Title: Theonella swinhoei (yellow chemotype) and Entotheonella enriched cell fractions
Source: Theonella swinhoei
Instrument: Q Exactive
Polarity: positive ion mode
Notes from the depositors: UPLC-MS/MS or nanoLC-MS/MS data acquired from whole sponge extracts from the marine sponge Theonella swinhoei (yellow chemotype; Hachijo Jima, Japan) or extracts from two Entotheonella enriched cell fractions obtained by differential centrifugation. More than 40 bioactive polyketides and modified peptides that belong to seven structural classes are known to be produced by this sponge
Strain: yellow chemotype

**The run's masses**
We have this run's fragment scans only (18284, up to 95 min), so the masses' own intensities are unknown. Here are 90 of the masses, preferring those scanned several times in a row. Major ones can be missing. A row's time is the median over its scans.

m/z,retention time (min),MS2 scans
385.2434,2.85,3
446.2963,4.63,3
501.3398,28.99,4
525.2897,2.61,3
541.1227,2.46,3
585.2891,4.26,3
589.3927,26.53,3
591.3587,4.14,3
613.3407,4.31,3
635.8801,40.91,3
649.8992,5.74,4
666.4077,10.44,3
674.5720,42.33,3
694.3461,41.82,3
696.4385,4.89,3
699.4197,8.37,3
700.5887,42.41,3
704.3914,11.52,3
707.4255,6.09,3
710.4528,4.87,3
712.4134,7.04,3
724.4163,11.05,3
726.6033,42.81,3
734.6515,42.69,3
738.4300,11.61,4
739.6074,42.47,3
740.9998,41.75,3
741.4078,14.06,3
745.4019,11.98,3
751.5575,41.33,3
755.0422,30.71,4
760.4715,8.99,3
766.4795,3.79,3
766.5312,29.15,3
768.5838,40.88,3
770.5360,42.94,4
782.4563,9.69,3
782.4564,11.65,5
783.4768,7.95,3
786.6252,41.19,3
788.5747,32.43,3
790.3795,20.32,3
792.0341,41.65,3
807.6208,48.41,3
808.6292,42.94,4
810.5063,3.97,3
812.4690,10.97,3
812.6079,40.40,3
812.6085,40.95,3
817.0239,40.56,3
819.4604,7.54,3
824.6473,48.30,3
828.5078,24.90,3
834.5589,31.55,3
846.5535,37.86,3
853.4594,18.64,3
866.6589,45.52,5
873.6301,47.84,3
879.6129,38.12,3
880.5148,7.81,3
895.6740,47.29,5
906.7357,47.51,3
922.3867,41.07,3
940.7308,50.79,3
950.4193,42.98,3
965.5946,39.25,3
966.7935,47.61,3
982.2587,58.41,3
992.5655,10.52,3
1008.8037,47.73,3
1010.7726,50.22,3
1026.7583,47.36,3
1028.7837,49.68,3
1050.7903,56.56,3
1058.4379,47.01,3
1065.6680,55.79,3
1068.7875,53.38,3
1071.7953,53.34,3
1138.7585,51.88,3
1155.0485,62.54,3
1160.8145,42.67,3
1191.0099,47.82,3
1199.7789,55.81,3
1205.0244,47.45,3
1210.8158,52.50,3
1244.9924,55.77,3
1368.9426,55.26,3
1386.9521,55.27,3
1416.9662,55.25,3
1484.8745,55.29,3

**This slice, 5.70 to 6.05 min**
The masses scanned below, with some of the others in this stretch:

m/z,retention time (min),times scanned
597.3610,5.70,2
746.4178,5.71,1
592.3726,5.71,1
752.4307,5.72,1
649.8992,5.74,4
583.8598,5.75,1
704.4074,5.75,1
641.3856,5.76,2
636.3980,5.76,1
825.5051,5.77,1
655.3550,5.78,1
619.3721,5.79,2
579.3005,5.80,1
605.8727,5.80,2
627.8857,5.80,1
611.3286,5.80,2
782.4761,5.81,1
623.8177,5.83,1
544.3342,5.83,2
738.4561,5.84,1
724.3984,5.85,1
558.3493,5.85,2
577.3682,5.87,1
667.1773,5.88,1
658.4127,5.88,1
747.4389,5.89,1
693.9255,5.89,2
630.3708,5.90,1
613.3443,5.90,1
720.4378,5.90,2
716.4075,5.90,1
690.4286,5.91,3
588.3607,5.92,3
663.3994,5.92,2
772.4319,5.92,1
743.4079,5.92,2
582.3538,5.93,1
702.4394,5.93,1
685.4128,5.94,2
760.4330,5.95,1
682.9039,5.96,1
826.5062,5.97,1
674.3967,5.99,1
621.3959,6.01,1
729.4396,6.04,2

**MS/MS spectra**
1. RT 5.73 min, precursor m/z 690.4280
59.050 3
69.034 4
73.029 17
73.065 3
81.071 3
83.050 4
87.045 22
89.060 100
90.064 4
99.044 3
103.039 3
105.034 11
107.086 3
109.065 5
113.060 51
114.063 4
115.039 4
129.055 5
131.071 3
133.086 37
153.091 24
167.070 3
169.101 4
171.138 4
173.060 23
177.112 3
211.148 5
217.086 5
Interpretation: Fragments with one fitting formula: 89.060 C4H9O2+, 87.045 C4H7O2+, 73.029 C3H5O2+. Often a marker: 89.060 (polyethylene glycol unit); isomers are possible.

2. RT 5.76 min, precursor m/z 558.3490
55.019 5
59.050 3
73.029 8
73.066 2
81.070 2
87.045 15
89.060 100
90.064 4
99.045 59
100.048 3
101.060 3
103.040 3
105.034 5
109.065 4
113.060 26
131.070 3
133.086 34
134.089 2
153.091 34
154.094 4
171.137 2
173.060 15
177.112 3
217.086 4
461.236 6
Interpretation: Fragments with one fitting formula: 89.060 C4H9O2+, 87.045 C4H7O2+, 73.029 C3H5O2+. Often a marker: 89.060 (polyethylene glycol unit); isomers are possible. Formula candidates: C25H52NO12+ 0.13.

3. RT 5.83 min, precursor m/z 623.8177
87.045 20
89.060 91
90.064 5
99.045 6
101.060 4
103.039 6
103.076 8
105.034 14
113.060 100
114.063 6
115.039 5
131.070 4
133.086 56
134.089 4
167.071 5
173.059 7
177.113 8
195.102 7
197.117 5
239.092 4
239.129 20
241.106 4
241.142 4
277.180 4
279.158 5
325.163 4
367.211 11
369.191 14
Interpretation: Fragments with one fitting formula: 103.039 C4H7O3+, 89.060 C4H9O2+, 87.045 C4H7O2+. Often a marker: 89.060 (polyethylene glycol unit); isomers are possible.

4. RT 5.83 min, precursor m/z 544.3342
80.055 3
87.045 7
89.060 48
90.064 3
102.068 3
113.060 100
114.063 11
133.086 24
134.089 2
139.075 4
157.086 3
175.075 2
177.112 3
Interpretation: [M+NH4]+ of C24H46O12; a weak lead is C=C(C)C(=O)OCCOCCOCCOCCOCCOCCOCCOCCOCCOCCO or something close to it.
Fragment ions:
  113.060 = C6H9O2+
  89.060 = C4H9O2+
  87.045 = C4H7O2+
Possible structures for C24H46O12 [M+NH4]+ (probability):
  C=C(C)C(=O)OCCOCCOCCOCCOCCOCCOCCOCCOCCOCCO: 0.33
  C#COCCOCCOCCOCCOCCOCCOCCOCCOCCOCCOCCO: 0.07
  other: 0.60

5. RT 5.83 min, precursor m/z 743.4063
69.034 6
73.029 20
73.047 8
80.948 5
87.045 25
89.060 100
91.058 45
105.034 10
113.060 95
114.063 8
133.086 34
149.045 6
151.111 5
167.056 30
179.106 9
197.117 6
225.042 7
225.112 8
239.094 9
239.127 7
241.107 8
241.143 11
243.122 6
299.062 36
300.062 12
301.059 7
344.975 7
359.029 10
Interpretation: Fragments with one fitting formula: 89.060 C4H9O2+, 87.045 C4H7O2+, 73.029 C3H5O2+. Often a marker: 89.060 (polyethylene glycol unit); isomers are possible.

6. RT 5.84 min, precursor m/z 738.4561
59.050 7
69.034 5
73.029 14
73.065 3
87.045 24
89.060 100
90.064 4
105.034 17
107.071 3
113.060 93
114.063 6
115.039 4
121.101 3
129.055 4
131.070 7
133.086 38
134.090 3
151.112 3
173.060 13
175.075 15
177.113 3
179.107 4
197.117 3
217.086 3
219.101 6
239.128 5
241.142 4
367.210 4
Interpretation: Fragments with one fitting formula: 89.060 C4H9O2+, 87.045 C4H7O2+, 73.029 C3H5O2+, 59.050 C3H7O+. Often a marker: 89.060 (polyethylene glycol unit); isomers are possible. Formula candidates: C36H69NO12P+ 0.25; C43H64NO9+ 0.08.

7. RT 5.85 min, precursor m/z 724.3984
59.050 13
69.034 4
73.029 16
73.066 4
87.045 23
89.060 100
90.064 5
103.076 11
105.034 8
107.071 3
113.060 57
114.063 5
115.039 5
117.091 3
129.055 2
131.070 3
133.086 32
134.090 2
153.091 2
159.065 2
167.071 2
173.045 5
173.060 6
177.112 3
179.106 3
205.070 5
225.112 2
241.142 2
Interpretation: Fragments with one fitting formula: 89.060 C4H9O2+, 87.045 C4H7O2+, 73.029 C3H5O2+, 59.050 C3H7O+. Often a marker: 89.060 (polyethylene glycol unit); isomers are possible. Formula candidates: C30H62NO18+ 0.16; C34H63NO13P+ 0.09.

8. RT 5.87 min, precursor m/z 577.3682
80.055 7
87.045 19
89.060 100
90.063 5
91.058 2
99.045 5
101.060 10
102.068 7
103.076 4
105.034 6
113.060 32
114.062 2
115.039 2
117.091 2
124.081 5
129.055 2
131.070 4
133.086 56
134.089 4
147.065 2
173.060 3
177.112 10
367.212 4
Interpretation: Fragments with one fitting formula: 89.060 C4H9O2+, 87.045 C4H7O2+. Often a marker: 89.060 (polyethylene glycol unit); isomers are possible.

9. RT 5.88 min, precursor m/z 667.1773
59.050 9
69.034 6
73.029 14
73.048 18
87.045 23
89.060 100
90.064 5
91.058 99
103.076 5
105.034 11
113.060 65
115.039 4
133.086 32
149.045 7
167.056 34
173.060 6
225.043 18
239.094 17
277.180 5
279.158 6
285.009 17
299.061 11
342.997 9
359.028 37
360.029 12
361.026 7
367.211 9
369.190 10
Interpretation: Fragments with one fitting formula: 89.060 C4H9O2+, 87.045 C4H7O2+, 73.029 C3H5O2+, 59.050 C3H7O+. Often a marker: 89.060 (polyethylene glycol unit); isomers are possible.

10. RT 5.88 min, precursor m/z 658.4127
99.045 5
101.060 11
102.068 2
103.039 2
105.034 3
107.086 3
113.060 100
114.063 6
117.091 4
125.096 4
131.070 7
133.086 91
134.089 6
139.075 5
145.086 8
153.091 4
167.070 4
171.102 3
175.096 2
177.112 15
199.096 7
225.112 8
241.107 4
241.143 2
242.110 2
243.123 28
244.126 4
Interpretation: Formula candidates: C34H60NO11+ 0.11.

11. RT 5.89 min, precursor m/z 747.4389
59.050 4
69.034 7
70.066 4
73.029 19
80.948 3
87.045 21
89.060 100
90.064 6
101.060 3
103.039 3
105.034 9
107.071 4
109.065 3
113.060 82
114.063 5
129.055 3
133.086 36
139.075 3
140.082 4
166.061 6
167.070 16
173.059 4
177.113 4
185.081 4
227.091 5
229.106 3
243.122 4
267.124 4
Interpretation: Best ion formula, uncertain: C34H67O17+. Another ion of the same compound would help confirm this.
Fragment ions:
  267.124 = C14H19O5+
  227.091 = C11H15O5+
  185.081 = C9H13O4+
  177.113 = C8H17O4+
  167.070 = C9H11O3+
  113.060 = C6H9O2+
  105.034 = C7H5O+
  89.060 = C4H9O2+
  87.045 = C4H7O2+
  73.029 = C3H5O2+
  69.034 = C4H5O+
  59.050 = C3H7O+

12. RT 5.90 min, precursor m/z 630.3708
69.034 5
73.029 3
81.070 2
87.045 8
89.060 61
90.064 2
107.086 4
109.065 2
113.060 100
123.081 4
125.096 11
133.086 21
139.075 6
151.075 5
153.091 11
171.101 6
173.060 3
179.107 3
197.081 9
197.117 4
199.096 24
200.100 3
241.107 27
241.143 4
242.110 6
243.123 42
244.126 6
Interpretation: Fragments with one fitting formula: 89.060 C4H9O2+, 87.045 C4H7O2+. Often a marker: 89.060 (polyethylene glycol unit); isomers are possible.

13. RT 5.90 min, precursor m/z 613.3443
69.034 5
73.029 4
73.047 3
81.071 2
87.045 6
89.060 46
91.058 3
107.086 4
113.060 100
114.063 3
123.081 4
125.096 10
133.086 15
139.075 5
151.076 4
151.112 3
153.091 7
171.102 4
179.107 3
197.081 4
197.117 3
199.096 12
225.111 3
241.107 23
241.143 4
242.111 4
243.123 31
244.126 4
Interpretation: Fragments with one fitting formula: 89.060 C4H9O2+, 87.045 C4H7O2+. Often a marker: 89.060 (polyethylene glycol unit); isomers are possible. Formula candidates: C28H53O14+ 0.21.

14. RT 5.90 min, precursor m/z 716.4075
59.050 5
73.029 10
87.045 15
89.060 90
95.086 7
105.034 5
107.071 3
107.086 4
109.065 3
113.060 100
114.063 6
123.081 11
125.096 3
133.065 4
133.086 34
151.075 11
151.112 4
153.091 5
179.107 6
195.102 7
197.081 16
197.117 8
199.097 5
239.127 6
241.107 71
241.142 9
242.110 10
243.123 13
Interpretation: Fragments with one fitting formula: 89.060 C4H9O2+, 87.045 C4H7O2+, 73.029 C3H5O2+. Often a marker: 89.060 (polyethylene glycol unit); isomers are possible. Formula candidates: C32H62NO16+ 0.28.

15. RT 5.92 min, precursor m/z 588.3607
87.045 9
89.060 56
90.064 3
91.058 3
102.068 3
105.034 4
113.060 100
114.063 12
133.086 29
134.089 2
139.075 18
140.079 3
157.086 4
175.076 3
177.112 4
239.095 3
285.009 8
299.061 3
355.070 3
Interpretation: C26H54NO13+; most likely C26H50O13 as [M+NH4]+. No structure assigned.
Fragment ions:
  285.009 = C7H9O12+
  177.112 = C8H17O4+
  139.075 = C8H11O2+
  113.060 = C6H9O2+
  89.060 = C4H9O2+
  87.045 = C4H7O2+
Possible structures for C26H50O13 [M+NH4]+ (probability):
  C=C(C)C(=O)OCCOCCOCCOCCOCCOCCOCCOCCOCCOCCOCCO: 0.59
  other: 0.41

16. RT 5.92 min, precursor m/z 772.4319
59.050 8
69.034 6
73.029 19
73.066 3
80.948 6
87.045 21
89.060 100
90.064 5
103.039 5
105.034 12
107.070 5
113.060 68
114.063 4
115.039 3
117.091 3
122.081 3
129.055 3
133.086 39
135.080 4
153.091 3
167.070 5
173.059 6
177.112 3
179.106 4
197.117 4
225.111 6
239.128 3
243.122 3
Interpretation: Fragments with one fitting formula: 107.070 C4H11O3+, 103.039 C4H7O3+, 89.060 C4H9O2+, 87.045 C4H7O2+, 73.029 C3H5O2+, 59.050 C3H7O+. Often a marker: 89.060 (polyethylene glycol unit); isomers are possible.

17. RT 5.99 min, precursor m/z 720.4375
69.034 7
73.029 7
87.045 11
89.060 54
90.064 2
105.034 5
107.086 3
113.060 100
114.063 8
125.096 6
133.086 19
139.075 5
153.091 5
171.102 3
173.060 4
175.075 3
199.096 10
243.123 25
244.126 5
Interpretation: C32H66NO16+; most likely C32H62O16 as [M+NH4]+. No structure assigned.
Fragment ions:
  243.123 = C12H19O5+
  199.096 = C10H15O4+
  153.091 = C9H13O2+
  139.075 = C8H11O2+
  125.096 = C8H13O+
  113.060 = C6H9O2+
  105.034 = C7H5O+
  89.060 = C4H9O2+
  87.045 = C4H7O2+
  73.029 = C3H5O2+
  69.034 = C4H5O+
Possible structures for C32H62O16 [M+NH4]+ (probability):
  C=C(C)C(=O)OCCOCCOCCOCCOCCOCCOCCOCCOCCOCCOCCOCCOCCOCCO: 0.61
  other: 0.39

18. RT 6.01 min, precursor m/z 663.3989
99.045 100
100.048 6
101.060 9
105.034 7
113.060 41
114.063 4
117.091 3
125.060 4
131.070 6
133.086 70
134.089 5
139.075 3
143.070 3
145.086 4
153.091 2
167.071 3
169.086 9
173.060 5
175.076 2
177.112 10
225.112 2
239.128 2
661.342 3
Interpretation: Formula candidates: C33H59O13+ 0.12.

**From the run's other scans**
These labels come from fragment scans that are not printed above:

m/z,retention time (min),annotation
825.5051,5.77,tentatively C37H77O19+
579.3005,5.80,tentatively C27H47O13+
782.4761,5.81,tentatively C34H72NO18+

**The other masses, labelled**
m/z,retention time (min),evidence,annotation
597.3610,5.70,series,"likely an ethoxylated polymer, in a series with steps of C2H4O"
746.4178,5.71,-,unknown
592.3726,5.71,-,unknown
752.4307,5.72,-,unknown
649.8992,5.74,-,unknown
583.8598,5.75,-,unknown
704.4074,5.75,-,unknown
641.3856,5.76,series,"likely an ethoxylated polymer, in a series with steps of C2H4O"
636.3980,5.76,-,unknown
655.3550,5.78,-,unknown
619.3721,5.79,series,"likely an ethoxylated polymer, in a series with steps of C2H4O"
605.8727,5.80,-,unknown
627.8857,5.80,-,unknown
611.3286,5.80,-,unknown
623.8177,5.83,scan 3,unknown
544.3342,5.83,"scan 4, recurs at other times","tentatively C=C(C)C(=O)OCCOCCOCCOCCOCCOCCOCCOCCOCCOCCO or an isomer, C24H46O12 [M+NH4]+, usually a lab contaminant (perhaps background, or a peak's tail)"
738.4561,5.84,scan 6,unknown
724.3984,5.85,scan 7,unknown
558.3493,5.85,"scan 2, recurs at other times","unknown (perhaps background, or a peak's tail)"
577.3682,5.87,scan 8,unknown
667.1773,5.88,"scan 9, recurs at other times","unknown (perhaps background, or a peak's tail)"
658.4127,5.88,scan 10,unknown
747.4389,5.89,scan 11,tentatively C34H67O17+
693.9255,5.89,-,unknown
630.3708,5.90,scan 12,unknown
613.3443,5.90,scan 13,unknown
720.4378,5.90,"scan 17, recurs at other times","probably C32H62O16 [M+NH4]+ (perhaps background, or a peak's tail)"
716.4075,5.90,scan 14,unknown
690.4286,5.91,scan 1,unknown
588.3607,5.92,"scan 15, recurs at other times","probably C26H50O13 [M+NH4]+ (perhaps background, or a peak's tail)"
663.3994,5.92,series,"likely an ethoxylated polymer, in a series with steps of C2H4O"
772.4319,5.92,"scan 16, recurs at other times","unknown (perhaps background, or a peak's tail)"
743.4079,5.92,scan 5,unknown
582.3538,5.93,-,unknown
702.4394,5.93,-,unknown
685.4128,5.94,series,"likely an ethoxylated polymer, in a series with steps of C2H4O"
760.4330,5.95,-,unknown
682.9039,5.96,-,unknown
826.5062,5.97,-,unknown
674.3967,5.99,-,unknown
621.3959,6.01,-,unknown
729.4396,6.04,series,"likely an ethoxylated polymer, in a series with steps of C2H4O"